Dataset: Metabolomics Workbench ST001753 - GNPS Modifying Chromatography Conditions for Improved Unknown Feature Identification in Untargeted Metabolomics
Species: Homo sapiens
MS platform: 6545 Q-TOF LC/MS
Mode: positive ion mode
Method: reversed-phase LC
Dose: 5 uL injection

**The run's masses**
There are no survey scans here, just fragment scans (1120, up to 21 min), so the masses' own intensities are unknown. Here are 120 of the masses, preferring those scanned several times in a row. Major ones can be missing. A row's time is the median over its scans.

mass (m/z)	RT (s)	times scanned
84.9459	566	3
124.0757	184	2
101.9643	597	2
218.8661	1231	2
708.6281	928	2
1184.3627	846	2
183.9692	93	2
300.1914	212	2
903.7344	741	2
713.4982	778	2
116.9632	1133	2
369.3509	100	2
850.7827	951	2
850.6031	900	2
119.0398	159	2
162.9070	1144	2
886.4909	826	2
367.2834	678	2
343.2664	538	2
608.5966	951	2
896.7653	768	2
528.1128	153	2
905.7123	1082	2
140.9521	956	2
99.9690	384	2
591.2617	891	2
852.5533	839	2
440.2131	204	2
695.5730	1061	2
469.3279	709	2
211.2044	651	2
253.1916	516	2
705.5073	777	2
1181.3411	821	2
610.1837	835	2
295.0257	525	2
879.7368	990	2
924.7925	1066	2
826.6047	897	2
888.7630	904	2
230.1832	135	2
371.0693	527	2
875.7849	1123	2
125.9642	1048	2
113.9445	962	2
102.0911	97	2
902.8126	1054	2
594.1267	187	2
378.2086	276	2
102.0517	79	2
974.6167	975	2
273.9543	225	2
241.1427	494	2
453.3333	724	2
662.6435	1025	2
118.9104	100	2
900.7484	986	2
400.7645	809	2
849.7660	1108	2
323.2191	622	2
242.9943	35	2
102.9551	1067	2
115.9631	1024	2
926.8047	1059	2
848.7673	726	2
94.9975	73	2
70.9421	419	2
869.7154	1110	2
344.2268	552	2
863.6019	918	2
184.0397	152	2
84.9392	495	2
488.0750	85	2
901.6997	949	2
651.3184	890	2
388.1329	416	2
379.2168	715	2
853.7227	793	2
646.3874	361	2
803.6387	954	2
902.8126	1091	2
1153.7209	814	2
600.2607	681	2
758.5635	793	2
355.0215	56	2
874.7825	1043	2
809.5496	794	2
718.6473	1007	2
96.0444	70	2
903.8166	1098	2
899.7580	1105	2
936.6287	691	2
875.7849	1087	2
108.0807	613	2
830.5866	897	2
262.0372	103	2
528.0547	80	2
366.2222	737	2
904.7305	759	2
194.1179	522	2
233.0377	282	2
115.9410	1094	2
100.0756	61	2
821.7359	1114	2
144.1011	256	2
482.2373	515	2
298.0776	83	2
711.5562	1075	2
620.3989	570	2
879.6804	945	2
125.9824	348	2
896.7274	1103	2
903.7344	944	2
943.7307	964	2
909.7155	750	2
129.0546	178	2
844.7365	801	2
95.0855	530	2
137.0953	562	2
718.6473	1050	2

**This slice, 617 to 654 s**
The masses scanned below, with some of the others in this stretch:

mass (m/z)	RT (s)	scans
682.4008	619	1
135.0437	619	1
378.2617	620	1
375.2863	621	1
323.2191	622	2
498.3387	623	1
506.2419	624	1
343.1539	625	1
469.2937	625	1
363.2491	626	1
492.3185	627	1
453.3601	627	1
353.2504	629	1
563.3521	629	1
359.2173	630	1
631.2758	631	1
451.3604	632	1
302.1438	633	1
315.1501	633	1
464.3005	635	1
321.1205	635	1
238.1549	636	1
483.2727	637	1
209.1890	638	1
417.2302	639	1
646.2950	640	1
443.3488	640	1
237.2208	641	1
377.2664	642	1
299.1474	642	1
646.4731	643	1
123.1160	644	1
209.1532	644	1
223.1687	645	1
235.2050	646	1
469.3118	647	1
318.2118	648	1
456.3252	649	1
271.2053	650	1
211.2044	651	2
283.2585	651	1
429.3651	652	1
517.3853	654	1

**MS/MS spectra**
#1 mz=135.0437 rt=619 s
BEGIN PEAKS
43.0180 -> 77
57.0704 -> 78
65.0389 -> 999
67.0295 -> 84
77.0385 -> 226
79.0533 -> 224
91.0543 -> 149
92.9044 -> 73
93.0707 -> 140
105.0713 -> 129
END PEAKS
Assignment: Best ion formula, uncertain: C8H7O2+. Possibly formed in the source.
Assigned peaks: 43.0180: C2H3O+ (C6H4O lost); 65.0389: C5H5+ (C3H2O2 lost); 77.0385: C6H5+ (C2H2O2 lost); 79.0533: C6H7+ (C2O2 lost); 91.0543: C7H7+ (CO2 lost)

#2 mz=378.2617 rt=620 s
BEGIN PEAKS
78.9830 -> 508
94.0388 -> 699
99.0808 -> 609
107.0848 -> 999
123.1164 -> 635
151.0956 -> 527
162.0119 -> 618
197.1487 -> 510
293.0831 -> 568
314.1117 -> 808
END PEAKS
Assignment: By mass alone: 123.1164 C9H15+.

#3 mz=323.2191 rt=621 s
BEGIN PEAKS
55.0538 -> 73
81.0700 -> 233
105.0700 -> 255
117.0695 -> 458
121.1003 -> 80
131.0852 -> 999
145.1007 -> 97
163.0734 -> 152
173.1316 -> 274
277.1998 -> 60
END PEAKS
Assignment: By mass alone: 145.1007 C11H13+, 131.0852 C10H11+, 117.0695 C9H9+, 105.0700 C8H9+, 81.0700 C6H9+, 55.0538 C4H7+.

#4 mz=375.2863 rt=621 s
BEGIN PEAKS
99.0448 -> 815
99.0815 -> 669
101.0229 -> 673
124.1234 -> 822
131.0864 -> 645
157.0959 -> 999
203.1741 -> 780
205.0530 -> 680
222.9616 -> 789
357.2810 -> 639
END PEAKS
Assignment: Tentative formulas, best first: C19H39N2O5+, score 0.18. By mass alone: 131.0864 C10H11+, 101.0229 C4H5O3+, 99.0815 C6H11O+, 99.0448 C5H7O2+.

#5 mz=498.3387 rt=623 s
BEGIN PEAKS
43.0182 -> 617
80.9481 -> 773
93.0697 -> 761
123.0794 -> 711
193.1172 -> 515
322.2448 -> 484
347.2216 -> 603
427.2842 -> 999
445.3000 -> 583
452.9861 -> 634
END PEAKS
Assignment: By mass alone: 93.0697 C7H9+, 43.0182 C2H3O+.

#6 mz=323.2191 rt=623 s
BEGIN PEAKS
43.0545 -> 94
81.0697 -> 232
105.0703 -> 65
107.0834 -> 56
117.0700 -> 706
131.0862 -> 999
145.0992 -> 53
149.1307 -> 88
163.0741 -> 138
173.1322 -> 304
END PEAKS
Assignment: Tentative formulas, best first: C17H32NaO4+, score 0.14. By mass alone: 173.1322 C13H17+, 117.0700 C9H9+, 105.0703 C8H9+, 81.0697 C6H9+, 43.0545 C3H7+.

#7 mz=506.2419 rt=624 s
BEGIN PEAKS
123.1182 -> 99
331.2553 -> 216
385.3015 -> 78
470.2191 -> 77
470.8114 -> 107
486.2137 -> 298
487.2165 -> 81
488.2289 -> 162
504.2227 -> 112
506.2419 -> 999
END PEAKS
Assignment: Losses from the precursor: H2O to 488.2289, 2 H2O to 470.2191.

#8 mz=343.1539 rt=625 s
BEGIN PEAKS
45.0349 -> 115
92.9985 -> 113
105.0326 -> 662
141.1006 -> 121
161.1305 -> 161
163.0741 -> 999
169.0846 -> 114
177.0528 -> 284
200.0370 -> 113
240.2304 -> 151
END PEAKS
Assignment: Tentatively Di(propylene glycol) dibenzoate, CC(COCC(C)OC(=O)c1ccccc1)OC(=O)c1ccccc1 (C20H22O5, [M+H]+).
Ranked candidates for C20H22O5 [M+H]+: Di(propylene glycol) dibenzoate, CC(COCC(C)OC(=O)c1ccccc1)OC(=O)c1ccccc1 (54%); 3-(3-benzoyloxypropoxy)propyl benzoate, O=C(OCCCOCCCOC(=O)c1ccccc1)c1ccccc1 (14%); 2-(2-benzoyloxypropoxy)propyl benzoate, CC(COC(=O)c1ccccc1)OCC(C)OC(=O)c1ccccc1 (5%); none of these (27%)
Assigned peaks: 105.0326: C7H5O+; 163.0741: C10H11O2+; 169.0846: C9H13O3+

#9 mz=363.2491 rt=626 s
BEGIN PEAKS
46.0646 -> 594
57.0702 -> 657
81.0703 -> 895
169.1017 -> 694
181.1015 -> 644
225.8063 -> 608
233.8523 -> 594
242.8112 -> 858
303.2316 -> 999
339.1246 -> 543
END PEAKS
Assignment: By mass alone: 81.0703 C6H9+, 57.0702 C4H9+, 46.0646 C2H8N+.

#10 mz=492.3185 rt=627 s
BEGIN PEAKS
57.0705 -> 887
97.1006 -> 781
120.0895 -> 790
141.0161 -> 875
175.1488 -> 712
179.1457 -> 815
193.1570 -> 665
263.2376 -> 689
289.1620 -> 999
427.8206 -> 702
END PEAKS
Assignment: By mass alone: 97.1006 C7H13+, 57.0705 C4H9+.

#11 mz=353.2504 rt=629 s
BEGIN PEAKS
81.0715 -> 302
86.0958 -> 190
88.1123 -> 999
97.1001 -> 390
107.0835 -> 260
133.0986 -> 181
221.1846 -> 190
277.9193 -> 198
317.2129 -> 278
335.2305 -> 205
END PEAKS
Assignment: By mass alone: 97.1001 C7H13+, 88.1123 C5H14N+, 86.0958 C5H12N+. Often a marker: 86.0958 (leucine or isoleucine immonium); isomers are possible.

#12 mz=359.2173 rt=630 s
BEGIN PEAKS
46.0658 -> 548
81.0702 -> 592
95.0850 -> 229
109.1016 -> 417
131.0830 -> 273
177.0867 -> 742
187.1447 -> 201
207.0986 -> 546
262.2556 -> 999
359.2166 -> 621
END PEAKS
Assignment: Best ion formula, uncertain: C20H32NaO4+. This scan alone may not settle the call.
Ranked candidates for C20H32O4 [M+Na]+: Prostaglandin A1, CCCCCC(O)C=CC1C=CC(=O)C1CCCCCCC(=O)O (21%); PGB1, CCCCCC(O)C=CC1=C(CCCCCCC(=O)O)C(=O)CC1 (9%); none of these (70%)
Assigned peaks: 81.0702: C6H9+; 95.0850: C7H11+; 109.1016: C8H13+; 207.0986: C10H16NaO3+; 359.2166: C20H32NaO4+ precursor

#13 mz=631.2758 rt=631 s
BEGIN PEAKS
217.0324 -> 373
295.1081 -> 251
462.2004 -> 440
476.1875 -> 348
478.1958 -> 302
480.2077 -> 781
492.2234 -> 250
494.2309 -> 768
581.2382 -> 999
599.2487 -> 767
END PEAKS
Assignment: Best ion formula, uncertain: C34H39N4O8+.
Assigned peaks: 295.1081: C17H15N2O3+; 462.2004: C26H28N3O5+; 476.1875: C31H26NO4+; 478.1958: C26H28N3O6+; 480.2077: C33H26N3O+; 581.2382: C33H33N4O6+; 599.2487: C33H35N4O7+ (CH4O lost)

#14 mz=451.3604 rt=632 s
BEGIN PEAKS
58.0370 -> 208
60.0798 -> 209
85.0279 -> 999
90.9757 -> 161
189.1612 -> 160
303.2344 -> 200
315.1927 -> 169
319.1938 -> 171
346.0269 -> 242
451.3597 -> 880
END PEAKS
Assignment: By mass alone: 85.0279 C4H5O2+, 60.0798 C3H10N+. Often a marker: 85.0279 (the acylcarnitine marker); isomers are possible.

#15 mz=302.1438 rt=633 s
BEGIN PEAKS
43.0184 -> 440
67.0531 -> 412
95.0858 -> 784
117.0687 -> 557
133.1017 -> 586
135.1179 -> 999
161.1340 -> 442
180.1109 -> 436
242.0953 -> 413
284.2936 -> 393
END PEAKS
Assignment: By mass alone: 133.1017 C10H13+, 95.0858 C7H11+, 43.0184 C2H3O+.

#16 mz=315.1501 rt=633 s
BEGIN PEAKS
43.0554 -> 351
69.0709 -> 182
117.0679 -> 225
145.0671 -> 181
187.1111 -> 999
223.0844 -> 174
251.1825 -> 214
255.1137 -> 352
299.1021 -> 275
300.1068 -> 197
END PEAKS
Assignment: By mass alone: 69.0709 C5H9+.

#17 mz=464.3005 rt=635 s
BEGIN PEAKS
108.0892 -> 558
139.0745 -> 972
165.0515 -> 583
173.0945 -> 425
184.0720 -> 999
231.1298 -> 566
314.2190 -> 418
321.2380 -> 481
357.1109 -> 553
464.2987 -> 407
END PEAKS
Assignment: No confident match or formula.

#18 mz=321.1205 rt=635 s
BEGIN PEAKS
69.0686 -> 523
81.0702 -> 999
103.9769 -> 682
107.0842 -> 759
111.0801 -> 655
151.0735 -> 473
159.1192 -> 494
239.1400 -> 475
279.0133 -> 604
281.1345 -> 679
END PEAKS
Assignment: By mass alone: 81.0702 C6H9+, 69.0686 C5H9+.

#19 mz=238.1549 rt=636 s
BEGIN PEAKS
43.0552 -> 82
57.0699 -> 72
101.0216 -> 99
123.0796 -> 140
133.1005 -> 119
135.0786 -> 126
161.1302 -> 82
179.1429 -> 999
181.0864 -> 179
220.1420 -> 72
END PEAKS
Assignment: Tentative formulas, best first: C12H20N3O2+, score 0.79. Under C12H20N3O2+: peaks explained: 133.1005 C10H13+, 123.0796 C8H11O+, 57.0699 C4H9+, 43.0552 C3H7+.

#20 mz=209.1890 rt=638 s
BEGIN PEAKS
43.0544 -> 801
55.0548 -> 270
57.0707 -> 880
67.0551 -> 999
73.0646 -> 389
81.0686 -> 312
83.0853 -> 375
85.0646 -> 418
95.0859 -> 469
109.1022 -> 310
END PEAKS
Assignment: Best ion formula, uncertain: C14H25O+.
Assigned peaks: 43.0544: C3H7+; 55.0548: C4H7+; 57.0707: C4H9+; 67.0551: C5H7+; 73.0646: C4H9O+; 81.0686: C6H9+; 83.0853: C6H11+; 85.0646: C5H9O+; 95.0859: C7H11+; 109.1022: C8H13+

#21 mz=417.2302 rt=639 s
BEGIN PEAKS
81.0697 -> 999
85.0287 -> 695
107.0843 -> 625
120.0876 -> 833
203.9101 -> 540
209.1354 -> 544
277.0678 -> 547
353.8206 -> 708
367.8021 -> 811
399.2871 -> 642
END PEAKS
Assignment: By mass alone: 85.0287 C4H5O2+, 81.0697 C6H9+.

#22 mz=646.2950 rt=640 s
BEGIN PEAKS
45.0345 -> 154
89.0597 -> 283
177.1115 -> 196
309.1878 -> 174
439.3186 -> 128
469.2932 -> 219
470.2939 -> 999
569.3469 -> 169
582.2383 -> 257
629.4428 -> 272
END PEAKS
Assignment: By mass alone: 89.0597 C4H9O2+, 45.0345 C2H5O+. Often a marker: 89.0597 (polyethylene glycol unit); isomers are possible.

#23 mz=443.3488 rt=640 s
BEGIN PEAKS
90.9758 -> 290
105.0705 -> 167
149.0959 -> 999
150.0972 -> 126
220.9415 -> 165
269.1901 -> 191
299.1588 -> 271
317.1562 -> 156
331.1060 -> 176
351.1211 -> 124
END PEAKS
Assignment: By mass alone: 105.0705 C8H9+.

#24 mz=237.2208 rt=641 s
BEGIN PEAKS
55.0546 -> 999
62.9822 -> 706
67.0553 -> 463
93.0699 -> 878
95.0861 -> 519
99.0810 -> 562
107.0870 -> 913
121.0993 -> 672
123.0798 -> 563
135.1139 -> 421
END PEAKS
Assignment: Composition C16H29O+; not identified further.
Assigned peaks: 55.0546: C4H7+; 67.0553: C5H7+; 93.0699: C7H9+; 95.0861: C7H11+; 99.0810: C6H11O+; 123.0798: C8H11O+

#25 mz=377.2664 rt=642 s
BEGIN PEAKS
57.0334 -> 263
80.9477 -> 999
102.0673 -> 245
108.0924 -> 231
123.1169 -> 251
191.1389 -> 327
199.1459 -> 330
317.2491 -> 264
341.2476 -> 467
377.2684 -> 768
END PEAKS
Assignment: By mass alone: 123.1169 C9H15+, 57.0334 C3H5O+.

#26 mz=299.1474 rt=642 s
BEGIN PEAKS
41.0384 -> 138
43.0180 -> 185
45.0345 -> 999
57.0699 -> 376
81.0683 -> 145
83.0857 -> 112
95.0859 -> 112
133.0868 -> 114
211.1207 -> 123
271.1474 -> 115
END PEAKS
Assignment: Tentative formulas, best first: C15H23O6+, score 0.20. By mass alone: 95.0859 C7H11+, 83.0857 C6H11+, 57.0699 C4H9+, 45.0345 C2H5O+, 43.0180 C2H3O+, 41.0384 C3H5+.

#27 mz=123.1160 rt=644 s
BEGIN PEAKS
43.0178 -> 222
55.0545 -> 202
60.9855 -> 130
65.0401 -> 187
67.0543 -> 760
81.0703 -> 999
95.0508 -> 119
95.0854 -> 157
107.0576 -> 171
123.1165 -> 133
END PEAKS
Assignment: Best ion formula, uncertain: C9H15+. This spectrum alone may not be enough to confirm it.
Assigned peaks: 55.0545: C4H7+ (C5H8 lost); 67.0543: C5H7+ (C4H8 lost); 81.0703: C6H9+ (C3H6 lost); 95.0854: C7H11+ (C2H4 lost); 123.1165: C9H15+ precursor

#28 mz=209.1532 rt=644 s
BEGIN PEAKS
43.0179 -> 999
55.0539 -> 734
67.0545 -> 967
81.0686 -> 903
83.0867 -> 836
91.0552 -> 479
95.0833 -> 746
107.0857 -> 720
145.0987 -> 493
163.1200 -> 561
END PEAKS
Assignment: Composition C13H21O2+; not identified further.
Assigned peaks: 43.0179: C2H3O+; 55.0539: C4H7+; 67.0545: C5H7+; 81.0686: C6H9+; 91.0552: C7H7+; 107.0857: C8H11+

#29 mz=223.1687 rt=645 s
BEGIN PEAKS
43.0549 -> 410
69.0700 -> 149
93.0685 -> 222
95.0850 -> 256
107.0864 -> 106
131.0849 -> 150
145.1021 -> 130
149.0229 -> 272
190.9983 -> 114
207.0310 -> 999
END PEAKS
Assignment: Composition C14H23O2+; not identified further. Some main peaks are unassigned, so the spectrum may be mixed.

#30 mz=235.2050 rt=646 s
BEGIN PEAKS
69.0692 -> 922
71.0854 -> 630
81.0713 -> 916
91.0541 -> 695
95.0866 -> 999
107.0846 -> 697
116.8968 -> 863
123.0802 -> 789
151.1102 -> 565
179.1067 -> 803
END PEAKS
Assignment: Composition C16H27O+; not identified further.

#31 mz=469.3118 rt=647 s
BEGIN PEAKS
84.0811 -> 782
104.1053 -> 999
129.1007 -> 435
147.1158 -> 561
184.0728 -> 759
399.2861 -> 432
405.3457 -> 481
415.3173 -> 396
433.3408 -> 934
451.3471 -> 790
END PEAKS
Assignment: By mass alone: 84.0811 C5H10N+. Often a marker: 84.0811 (lysine or pipecolate immonium); isomers are possible.

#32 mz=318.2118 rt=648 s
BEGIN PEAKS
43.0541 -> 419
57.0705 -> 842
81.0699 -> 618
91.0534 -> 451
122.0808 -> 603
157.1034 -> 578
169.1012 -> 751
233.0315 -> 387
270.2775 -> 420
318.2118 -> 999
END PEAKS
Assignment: Tentative formulas, best first: C16H32NO3S+, score 0.18. By mass alone: 122.0808 C4H12NO3+, 81.0699 C6H9+, 57.0705 C4H9+, 43.0541 C3H7+.

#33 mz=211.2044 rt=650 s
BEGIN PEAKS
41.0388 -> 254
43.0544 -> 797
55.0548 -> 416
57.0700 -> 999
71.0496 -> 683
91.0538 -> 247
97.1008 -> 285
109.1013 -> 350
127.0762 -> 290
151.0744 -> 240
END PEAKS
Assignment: Best ion formula, uncertain: C14H27O+. This spectrum alone may not be enough to confirm it.
Assigned peaks: 41.0388: C3H5+; 43.0544: C3H7+; 55.0548: C4H7+; 57.0700: C4H9+; 71.0496: C4H7O+; 97.1008: C7H13+; 109.1013: C8H13+

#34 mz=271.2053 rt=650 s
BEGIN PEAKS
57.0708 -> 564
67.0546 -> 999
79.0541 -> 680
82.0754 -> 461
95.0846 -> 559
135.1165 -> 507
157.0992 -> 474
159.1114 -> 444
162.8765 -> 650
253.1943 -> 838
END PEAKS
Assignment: Best ion formula, uncertain: C19H27O+.

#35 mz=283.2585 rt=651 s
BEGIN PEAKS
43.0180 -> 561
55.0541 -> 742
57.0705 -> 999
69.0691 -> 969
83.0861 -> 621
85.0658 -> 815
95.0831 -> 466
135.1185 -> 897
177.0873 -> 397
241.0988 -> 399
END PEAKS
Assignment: By mass alone: 83.0861 C6H11+, 69.0691 C5H9+, 57.0705 C4H9+, 55.0541 C4H7+, 43.0180 C2H3O+.

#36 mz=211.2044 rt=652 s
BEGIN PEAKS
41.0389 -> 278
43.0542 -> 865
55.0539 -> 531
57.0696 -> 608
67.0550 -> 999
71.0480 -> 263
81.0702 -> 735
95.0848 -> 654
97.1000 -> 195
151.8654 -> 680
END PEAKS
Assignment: Best ion formula, uncertain: C14H27O+.
Assigned peaks: 41.0389: C3H5+; 43.0542: C3H7+; 55.0539: C4H7+; 57.0696: C4H9+; 67.0550: C5H7+; 71.0480: C4H7O+; 81.0702: C6H9+; 95.0848: C7H11+; 97.1000: C7H13+

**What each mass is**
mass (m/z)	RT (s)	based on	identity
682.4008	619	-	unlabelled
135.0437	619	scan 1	tentatively C8H7O2+
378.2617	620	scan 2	unlabelled
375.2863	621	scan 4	unlabelled
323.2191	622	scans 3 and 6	unlabelled
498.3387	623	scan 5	unlabelled
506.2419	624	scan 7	unlabelled
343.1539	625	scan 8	tentatively Di(propylene glycol) dibenzoate, C20H22O5 [M+H]+, usually a lab contaminant
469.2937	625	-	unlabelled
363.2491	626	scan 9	unlabelled
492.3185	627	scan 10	unlabelled
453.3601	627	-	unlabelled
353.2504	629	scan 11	unlabelled
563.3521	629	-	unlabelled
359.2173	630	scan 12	tentatively C20H32NaO4+
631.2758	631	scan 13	tentatively C34H39N4O8+
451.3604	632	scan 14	unlabelled
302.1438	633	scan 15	unlabelled
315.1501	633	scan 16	unlabelled
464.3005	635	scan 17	unlabelled
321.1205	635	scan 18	unlabelled
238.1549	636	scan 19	unlabelled
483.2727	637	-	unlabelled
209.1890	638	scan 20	tentatively C14H25O+
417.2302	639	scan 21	unlabelled
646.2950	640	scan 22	unlabelled
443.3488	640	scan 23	unlabelled
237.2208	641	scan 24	C16H29O+
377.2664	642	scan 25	unlabelled
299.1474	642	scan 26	unlabelled
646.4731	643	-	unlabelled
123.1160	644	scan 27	tentatively C9H15+
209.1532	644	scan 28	C13H21O2+
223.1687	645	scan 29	probably C14H23O2+ (the spectrum may be mixed)
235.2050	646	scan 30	probably C16H27O+
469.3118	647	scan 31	unlabelled
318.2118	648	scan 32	unlabelled
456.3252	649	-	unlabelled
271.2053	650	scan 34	tentatively C19H27O+
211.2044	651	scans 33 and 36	tentatively C14H27O+
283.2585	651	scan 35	unlabelled
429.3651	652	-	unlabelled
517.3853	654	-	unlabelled